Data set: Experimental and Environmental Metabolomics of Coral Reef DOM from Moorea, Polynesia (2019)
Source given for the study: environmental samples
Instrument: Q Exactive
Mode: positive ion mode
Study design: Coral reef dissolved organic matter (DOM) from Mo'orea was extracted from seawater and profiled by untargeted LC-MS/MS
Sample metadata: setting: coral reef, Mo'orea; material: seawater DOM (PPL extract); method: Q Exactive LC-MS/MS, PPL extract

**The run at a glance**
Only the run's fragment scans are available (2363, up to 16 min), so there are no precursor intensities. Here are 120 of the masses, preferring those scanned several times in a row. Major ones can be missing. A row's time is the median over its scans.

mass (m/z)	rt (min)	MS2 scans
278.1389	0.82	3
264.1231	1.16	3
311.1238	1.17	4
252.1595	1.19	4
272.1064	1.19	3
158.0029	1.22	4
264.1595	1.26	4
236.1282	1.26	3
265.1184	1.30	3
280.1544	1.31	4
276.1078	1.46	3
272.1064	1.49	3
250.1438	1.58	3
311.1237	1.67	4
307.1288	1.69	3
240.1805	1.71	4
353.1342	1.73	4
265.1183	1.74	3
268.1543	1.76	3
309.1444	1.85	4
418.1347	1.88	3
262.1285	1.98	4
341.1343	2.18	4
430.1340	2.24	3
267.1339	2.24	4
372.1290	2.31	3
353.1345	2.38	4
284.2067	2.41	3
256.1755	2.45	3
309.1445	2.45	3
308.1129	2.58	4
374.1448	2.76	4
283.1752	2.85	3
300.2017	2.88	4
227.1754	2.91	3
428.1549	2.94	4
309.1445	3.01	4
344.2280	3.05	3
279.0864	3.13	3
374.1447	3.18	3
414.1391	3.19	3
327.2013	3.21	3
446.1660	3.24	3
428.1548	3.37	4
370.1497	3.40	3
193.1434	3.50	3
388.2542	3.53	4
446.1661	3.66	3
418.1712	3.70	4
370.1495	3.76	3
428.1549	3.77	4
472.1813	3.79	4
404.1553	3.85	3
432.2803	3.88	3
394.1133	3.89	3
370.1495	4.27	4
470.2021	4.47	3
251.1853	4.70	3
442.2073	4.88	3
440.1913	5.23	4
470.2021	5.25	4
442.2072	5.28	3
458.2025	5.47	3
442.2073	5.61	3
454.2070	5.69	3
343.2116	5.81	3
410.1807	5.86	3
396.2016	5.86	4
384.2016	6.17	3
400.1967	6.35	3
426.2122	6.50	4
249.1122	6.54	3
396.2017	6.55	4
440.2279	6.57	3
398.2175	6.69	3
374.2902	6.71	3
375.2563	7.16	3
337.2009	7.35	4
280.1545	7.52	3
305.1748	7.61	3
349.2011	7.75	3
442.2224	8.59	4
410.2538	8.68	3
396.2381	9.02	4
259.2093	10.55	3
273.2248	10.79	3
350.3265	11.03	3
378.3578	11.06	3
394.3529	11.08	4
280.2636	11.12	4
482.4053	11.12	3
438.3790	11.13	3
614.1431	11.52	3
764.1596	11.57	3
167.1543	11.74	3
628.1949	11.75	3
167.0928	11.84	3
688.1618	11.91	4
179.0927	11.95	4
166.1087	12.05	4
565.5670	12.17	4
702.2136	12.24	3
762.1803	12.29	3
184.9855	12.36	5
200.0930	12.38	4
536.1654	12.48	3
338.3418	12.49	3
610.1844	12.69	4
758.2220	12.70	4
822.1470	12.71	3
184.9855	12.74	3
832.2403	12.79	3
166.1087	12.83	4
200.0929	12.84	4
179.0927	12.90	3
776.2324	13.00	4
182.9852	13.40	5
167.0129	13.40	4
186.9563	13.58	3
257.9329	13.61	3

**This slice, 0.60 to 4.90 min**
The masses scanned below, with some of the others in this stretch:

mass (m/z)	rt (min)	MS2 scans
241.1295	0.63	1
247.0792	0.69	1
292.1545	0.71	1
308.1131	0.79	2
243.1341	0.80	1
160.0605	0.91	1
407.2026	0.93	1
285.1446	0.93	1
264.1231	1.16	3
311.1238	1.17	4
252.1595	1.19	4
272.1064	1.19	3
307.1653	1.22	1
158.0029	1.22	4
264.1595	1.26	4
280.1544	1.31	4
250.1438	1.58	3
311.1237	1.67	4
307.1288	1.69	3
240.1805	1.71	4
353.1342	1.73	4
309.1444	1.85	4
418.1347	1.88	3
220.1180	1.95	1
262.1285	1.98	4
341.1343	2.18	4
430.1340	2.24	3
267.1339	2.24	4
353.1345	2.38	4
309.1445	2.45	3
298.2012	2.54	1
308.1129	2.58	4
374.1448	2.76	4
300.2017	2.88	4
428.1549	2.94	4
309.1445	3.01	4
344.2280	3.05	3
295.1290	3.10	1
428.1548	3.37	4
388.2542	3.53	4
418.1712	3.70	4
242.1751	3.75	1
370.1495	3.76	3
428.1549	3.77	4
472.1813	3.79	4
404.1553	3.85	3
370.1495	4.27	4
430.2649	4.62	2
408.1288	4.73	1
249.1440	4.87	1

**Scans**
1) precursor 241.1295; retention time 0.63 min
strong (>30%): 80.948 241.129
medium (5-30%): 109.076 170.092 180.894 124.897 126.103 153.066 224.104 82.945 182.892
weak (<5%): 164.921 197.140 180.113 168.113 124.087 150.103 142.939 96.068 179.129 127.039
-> Composition C10H17N4O3+; not identified further. Some main peaks are unassigned, so the spectrum may be mixed.

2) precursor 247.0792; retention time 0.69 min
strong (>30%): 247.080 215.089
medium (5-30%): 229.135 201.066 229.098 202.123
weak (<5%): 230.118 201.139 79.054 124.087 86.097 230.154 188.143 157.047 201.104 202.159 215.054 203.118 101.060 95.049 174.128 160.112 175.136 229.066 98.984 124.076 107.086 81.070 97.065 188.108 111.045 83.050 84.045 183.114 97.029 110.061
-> Ion formula probably C8H16NaO7+.

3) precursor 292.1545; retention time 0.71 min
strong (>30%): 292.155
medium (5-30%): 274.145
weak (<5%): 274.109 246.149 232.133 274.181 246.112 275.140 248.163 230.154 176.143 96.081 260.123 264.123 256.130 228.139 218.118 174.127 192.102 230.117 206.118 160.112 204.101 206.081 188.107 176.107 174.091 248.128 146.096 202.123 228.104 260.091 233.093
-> Composition C16H22NO4+; not identified further. (p = 1.00).
Assigned peaks: 96.081 C6H10N+; 146.096 C10H12N+; 160.112 C11H14N+; 174.091 C11H12NO+; 174.127 C12H16N+; 176.107 C11H14NO+; 176.143 C12H18N+; 188.107 C12H14NO+; 192.102 C11H14NO2+; 202.123 C13H16NO+; 204.101 C12H14NO2+; 206.081 C11H12NO3+; 206.118 C12H16NO2+; 218.118 C13H16NO2+; 228.139 C15H18NO+; 230.117 C14H16NO2+; 230.154 C15H20NO+; 232.133 C14H18NO2+; 246.112 C14H16NO3+; 246.149 C15H20NO2+; 248.128 C14H18NO3+; 264.123 C14H18NO4+; 274.145 C16H20NO3+; 292.155 C16H22NO4+ (precursor)

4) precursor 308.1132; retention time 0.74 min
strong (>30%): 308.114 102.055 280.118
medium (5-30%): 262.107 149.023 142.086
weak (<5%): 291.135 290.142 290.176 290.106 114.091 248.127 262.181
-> Composition C15H18NO6+; not identified further. (p = 0.99).
Assigned peaks: 102.055 C4H8NO2+; 142.086 C7H12NO2+; 149.023 C8H5O3+; 262.107 C14H16NO4+; 280.118 C14H18NO5+; 308.114 C15H18NO6+ (precursor)

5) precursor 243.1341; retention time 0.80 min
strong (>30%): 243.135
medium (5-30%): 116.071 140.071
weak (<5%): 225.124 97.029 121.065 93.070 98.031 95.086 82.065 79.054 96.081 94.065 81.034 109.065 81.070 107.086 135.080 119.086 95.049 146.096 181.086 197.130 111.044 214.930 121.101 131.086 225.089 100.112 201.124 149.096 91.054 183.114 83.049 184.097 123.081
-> Composition C11H19N2O4+; not identified further. (p = 0.97).
Assigned peaks: 79.054 C6H7+; 81.034 C5H5O+; 81.070 C6H9+; 82.065 C5H8N+; 83.049 C5H7O+; 91.054 C7H7+; 93.070 C7H9+; 94.065 C6H8N+; 95.049 C6H7O+; 95.086 C7H11+; 96.081 C6H10N+; 97.029 C5H5O2+; 100.112 C6H14N+; 107.086 C8H11+; 109.065 C7H9O+; 111.044 C6H7O2+; 116.071 C5H10NO2+; 119.086 C9H11+; 121.065 C8H9O+; 121.101 C9H13+; 123.081 C8H11O+; 131.086 C10H11+; 135.080 C9H11O+; 140.071 C7H10NO2+; 146.096 C10H12N+; 149.096 C10H13O+; 181.086 C10H13O3+; 184.097 C9H14NO3+; 201.124 C9H17N2O3+; 225.124 C11H17N2O3+; 243.135 C11H19N2O4+ (precursor)

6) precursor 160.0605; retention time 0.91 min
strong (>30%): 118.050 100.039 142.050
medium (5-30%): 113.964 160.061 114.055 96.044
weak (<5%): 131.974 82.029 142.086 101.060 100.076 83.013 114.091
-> Composition C6H10NO4+; not identified further. (p = 1.00).
Assigned peaks: 96.044 C5H6NO+; 100.039 C4H6NO2+; 114.055 C5H8NO2+; 118.050 C4H8NO3+; 142.050 C6H8NO3+; 160.061 C6H10NO4+ (precursor)

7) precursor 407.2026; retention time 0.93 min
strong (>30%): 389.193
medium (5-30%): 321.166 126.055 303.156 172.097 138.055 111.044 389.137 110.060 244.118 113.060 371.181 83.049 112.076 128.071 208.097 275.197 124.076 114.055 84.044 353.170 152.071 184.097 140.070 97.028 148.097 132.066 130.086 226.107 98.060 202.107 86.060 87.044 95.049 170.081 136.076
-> Level 4: C17H30N2O9 | [M+H]+.
Assigned peaks: 83.049 C5H7O+; 84.044 C4H6NO+; 86.060 C4H8NO+; 87.044 C4H7O2+; 95.049 C6H7O+; 97.028 C5H5O2+; 98.060 C5H8NO+; 110.060 C6H8NO+; 111.044 C6H7O2+; 112.076 C6H10NO+; 113.060 C6H9O2+; 114.055 C5H8NO2+; 124.076 C7H10NO+; 126.055 C6H8NO2+; 128.071 C6H10NO2+; 130.086 C6H12NO2+; 132.066 C5H10NO3+; 136.076 C8H10NO+; 138.055 C7H8NO2+; 140.070 C7H10NO2+; 148.097 C6H14NO3+; 152.071 C8H10NO2+; 170.081 C8H12NO3+; 172.097 C8H14NO3+; 184.097 C9H14NO3+; 202.107 C9H16NO4+; 208.097 C11H14NO3+; 226.107 C11H16NO4+; 244.118 C11H18NO5+; 275.197 C13H27N2O4+; 303.156 C13H23N2O6+; 321.166 C13H25N2O7+; 353.170 C17H25N2O6+; 371.181 C17H27N2O7+; 389.193 C17H29N2O8+

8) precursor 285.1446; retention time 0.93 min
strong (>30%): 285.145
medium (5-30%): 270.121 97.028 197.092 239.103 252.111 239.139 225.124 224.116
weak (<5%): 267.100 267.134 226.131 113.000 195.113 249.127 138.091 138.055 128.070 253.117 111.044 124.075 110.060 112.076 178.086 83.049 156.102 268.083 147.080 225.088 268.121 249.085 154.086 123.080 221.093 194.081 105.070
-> Likely formula C13H20N2O5 ([M+H]+, ion C13H21N2O5+). (p = 0.97).
Ranked candidates for C13H20N2O5 [M+H]+: Palythene, CC=CNC1=C(OC)C(=NCC(=O)O)CC(O)(CO)C1, p=31%; not listed, p=69%
Assigned peaks: 83.049 C5H7O+; 97.028 C5H5O2+; 105.070 C8H9+; 110.060 C6H8NO+; 111.044 C6H7O2+; 112.076 C6H10NO+; 123.080 C8H11O+; 124.075 C7H10NO+; 128.070 C6H10NO2+; 138.055 C7H8NO2+; 138.091 C8H12NO+; 147.080 C10H11O+; 154.086 C8H12NO2+; 156.102 C8H14NO2+; 178.086 C10H12NO2+; 194.081 C10H12NO3+; 195.113 C10H15N2O2+; 197.092 C9H13N2O3+; 224.116 C11H16N2O3+•; 225.088 C10H13N2O4+; 225.124 C11H17N2O3+; 226.131 C11H18N2O3+•; 239.103 C11H15N2O4+; 239.139 C12H19N2O3+; 252.111 C12H16N2O4+•; 267.134 C13H19N2O4+; 270.121 C12H18N2O5+•; 285.145 C13H21N2O5+ (precursor)

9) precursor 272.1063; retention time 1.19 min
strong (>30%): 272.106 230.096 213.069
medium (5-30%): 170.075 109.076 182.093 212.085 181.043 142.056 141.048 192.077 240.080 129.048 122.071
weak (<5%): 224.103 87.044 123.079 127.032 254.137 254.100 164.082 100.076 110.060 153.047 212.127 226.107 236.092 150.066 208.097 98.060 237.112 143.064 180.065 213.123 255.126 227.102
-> Likely formula C11H17N3O3S ([M+H]+, ion C11H18N3O3S+). (p = 0.98).
Ranked candidates for C11H17N3O3S [M+H]+: COC(=O)C(Cc1c(SC)ncn1C)NC(C)=O (in silico), p=11%; not listed, p=89%
Assigned peaks: 87.044 C4H7O2+; 100.076 C5H10NO+; 109.076 C6H9N2+; 110.060 C6H8NO+; 122.071 C6H8N3+; 127.032 C5H7N2S+; 129.048 C5H9N2S+; 141.048 C6H9N2S+; 153.047 C7H9N2S+; 164.082 C8H10N3O+; 170.075 C7H12N3S+; 181.043 C8H9N2OS+; 182.093 C8H12N3O2+; 192.077 C9H10N3O2+; 212.085 C9H14N3OS+; 213.069 C9H13N2O2S+; 224.103 C10H14N3O3+; 230.096 C9H16N3O2S+; 240.080 C10H14N3O2S+; 272.106 C11H18N3O3S+ (precursor)

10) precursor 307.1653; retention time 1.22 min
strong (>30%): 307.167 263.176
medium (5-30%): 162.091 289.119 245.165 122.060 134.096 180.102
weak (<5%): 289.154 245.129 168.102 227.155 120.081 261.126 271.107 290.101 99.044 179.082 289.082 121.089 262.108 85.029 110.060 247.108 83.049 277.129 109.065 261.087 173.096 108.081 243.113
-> Ion formula probably C16H23N2O4+. Another ion of the same compound would help confirm this. (p = 0.65).
Assigned peaks: 120.081 C8H10N+; 122.060 C7H8NO+; 134.096 C9H12N+; 162.091 C10H12NO+; 168.102 C9H14NO2+; 180.102 C10H14NO2+; 227.155 C15H19N2+; 245.129 C14H17N2O2+; 245.165 C15H21N2O+; 263.176 C15H23N2O2+; 289.154 C16H21N2O3+; 307.167 C16H23N2O4+ (precursor)

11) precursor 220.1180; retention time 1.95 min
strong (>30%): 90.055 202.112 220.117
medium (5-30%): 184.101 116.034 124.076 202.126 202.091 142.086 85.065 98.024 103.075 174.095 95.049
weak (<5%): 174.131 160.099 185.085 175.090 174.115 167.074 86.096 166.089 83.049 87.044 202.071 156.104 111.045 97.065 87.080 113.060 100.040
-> Likely pantothenic acid, CC(C)(CO)C(O)C(=O)NCCC(=O)O (C9H17NO5, [M+H]+). (p = 0.83).
Ranked candidates for C9H17NO5 [M+H]+: pantothenic acid, CC(C)(CO)C(O)C(=O)NCCC(=O)O, p=83%; not listed, p=17%
Assigned peaks: 85.065 C5H9O+; 90.055 C3H8NO2+; 95.049 C6H7O+; 98.024 C4H4NO2+; 103.075 C5H11O2+ (*C(O)C(C)(C)CO); 116.034 C4H6NO3+ (*C(=O)NCCC(=O)O); 124.076 C7H10NO+; 142.086 C7H12NO2+; 220.117 C9H18NO5+ (precursor)

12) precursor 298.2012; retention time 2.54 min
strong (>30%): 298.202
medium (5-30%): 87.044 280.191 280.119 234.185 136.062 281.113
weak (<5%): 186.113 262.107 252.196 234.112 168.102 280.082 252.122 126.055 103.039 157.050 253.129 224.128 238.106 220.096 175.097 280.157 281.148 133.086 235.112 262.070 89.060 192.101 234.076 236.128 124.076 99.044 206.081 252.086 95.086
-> Ion formula probably C16H28NO4+. This scan alone may not settle the call. (p = 0.88).
Assigned peaks: 87.044 C4H7O2+; 95.086 C7H11+; 99.044 C5H7O2+; 103.039 C4H7O3+; 124.076 C7H10NO+; 126.055 C6H8NO2+; 157.050 C7H9O4+; 168.102 C9H14NO2+; 175.097 C8H15O4+; 186.113 C9H16NO3+; 224.128 C12H18NO3+; 234.185 C15H24NO+; 236.128 C13H18NO3+; 252.196 C15H26NO2+; 280.191 C16H26NO3+; 298.202 C16H28NO4+ (precursor)

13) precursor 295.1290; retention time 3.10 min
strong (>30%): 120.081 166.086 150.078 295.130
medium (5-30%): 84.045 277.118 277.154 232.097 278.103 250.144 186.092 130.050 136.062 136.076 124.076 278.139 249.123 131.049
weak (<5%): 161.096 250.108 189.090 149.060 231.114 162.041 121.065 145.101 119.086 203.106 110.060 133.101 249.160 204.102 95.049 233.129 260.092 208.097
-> Likely Glutamylphenylalanine, NC(CCC(=O)NC(Cc1ccccc1)C(=O)O)C(=O)O (C14H18N2O5, [M+H]+). (p = 0.77).
Ranked candidates for C14H18N2O5 [M+H]+: Glutamylphenylalanine, NC(CCC(=O)NC(Cc1ccccc1)C(=O)O)C(=O)O, p=77%; not listed, p=23%
Assigned peaks: 84.045 C4H6NO+; 120.081 C8H10N+ phenylalanine immonium; 124.076 C7H10NO+; 130.050 C5H8NO3+ (*C(=O)CCC(N)C(=O)O); 131.049 C9H7O+; 136.076 C8H10NO+; 161.096 C11H13O+; 166.086 C9H12NO2+ (*NC(Cc1ccccc1)C(=O)O); 186.092 C12H12NO+; 189.090 C12H13O2+; 232.097 C13H14NO3+; 249.123 C13H17N2O3+; 250.108 C13H16NO4+; 277.118 C14H17N2O4+; 278.103 C14H16NO5+; 295.130 C14H19N2O5+ (precursor)

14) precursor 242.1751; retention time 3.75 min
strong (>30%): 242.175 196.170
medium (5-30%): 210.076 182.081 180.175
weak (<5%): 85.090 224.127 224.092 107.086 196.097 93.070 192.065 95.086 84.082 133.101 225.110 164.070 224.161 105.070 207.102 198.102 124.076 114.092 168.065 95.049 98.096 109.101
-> Likely formula C13H23NO3 ([M+H]+, ion C13H24NO3+). (p = 0.86).
Assigned peaks: 107.086 C8H11+; 180.175 C12H22N+; 196.170 C12H22NO+; 242.175 C13H24NO3+ (precursor)

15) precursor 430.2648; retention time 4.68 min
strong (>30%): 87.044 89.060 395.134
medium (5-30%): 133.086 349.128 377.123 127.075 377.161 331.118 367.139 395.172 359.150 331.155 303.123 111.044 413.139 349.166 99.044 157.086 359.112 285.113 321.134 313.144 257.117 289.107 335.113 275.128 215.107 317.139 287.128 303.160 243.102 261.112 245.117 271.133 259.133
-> Likely formula C18H36O10 ([M+NH4]+, ion C18H40NO10+). Some main peaks are unassigned, so the spectrum may be mixed.

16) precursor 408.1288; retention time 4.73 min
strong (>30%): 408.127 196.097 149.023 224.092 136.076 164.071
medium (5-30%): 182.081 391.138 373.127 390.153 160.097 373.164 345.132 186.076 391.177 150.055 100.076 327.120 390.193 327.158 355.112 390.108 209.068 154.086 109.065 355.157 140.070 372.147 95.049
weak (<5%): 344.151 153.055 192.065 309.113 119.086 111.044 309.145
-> Ranked ion formulas (unconfirmed): C19H22NO9+ 0.89. If C19H22NO9+: fragment formulas: 224.092 C11H14NO4+, 196.097 C10H14NO3+, 192.065 C10H10NO3+, 186.076 C8H12NO4+, 182.081 C9H12NO3+, 164.071 C9H10NO2+, 160.097 C7H14NO3+, 154.086 C8H12NO2+, 153.055 C8H9O3+, 150.055 C8H8NO2+, 149.023 C8H5O3+, 119.086 C9H11+, 111.044 C6H7O2+, 109.065 C7H9O+, 95.049 C6H7O+.

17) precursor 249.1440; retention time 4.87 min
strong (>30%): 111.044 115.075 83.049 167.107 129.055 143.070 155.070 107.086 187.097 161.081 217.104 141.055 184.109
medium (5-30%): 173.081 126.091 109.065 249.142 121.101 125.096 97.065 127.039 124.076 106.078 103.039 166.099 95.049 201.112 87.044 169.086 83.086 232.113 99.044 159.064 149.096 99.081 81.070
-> Ranked ion formulas (unconfirmed): C10H21N2O5+ 0.83. Top candidate: [M+H]+ of C10H20N2O5. If C10H21N2O5+: fragment formulas: 187.097 C9H15O4+, 173.081 C8H13O4+, 169.086 C9H13O3+, 161.081 C7H13O4+, 159.064 C7H11O4+, 155.070 C8H11O3+, 143.070 C7H11O3+, 141.055 C7H9O3+, 129.055 C6H9O3+, 127.039 C6H7O3+, 126.091 C7H12NO+, 125.096 C8H13O+, 124.076 C7H10NO+, 121.101 C9H13+, 115.075 C6H11O2+, 111.044 C6H7O2+, 109.065 C7H9O+, 107.086 C8H11+, 103.039 C4H7O3+, 99.081 C6H11O+, 99.044 C5H7O2+, 97.065 C6H9O+, 95.049 C6H7O+, 87.044 C4H7O2+, 83.086 C6H11+, 83.049 C5H7O+, 81.070 C6H9+.

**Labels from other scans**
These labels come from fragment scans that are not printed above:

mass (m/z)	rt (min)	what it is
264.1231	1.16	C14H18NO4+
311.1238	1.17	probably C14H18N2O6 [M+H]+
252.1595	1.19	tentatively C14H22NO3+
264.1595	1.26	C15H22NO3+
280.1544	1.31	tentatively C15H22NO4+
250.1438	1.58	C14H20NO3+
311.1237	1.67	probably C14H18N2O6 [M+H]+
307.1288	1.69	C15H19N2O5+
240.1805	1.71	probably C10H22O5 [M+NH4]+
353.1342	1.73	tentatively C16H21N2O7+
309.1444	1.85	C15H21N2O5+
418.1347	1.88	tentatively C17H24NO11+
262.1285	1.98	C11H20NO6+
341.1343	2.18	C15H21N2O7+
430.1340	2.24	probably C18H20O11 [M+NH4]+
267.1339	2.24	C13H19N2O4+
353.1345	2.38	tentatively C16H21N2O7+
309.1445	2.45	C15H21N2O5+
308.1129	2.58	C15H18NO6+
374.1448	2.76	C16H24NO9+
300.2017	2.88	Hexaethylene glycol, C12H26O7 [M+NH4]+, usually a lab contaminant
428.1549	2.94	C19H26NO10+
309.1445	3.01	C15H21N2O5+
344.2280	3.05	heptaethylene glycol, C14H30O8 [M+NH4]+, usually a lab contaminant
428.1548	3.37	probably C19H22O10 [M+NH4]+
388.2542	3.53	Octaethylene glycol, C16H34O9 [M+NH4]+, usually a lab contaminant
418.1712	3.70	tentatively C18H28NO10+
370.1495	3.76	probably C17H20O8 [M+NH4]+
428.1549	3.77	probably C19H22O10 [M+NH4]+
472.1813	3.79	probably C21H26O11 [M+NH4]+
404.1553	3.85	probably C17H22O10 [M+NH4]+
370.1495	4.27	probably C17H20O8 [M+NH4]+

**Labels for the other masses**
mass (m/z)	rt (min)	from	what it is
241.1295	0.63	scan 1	probably C10H17N4O3+ (the spectrum may be mixed)
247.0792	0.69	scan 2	tentatively C8H16NaO7+
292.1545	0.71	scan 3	C16H22NO4+
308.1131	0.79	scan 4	C15H18NO6+
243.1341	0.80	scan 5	C11H19N2O4+
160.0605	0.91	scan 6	C6H10NO4+
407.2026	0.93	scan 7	probably C17H30N2O9 [M+H]+
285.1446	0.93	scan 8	probably C13H20N2O5 [M+H]+
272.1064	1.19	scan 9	probably C11H17N3O3S [M+H]+
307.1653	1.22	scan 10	tentatively C16H23N2O4+
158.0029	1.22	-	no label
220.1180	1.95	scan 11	likely pantothenic acid, C9H17NO5 [M+H]+
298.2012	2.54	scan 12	tentatively C16H28NO4+
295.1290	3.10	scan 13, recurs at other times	likely Glutamylphenylalanine, C14H18N2O5 [M+H]+ (perhaps background, or a peak's tail)
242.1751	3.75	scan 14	probably C13H23NO3 [M+H]+
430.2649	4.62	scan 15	probably C18H36O10 [M+NH4]+ (the spectrum may be mixed), in a PEG-type series, so probably a contaminant
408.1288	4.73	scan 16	no label
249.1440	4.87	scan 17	no label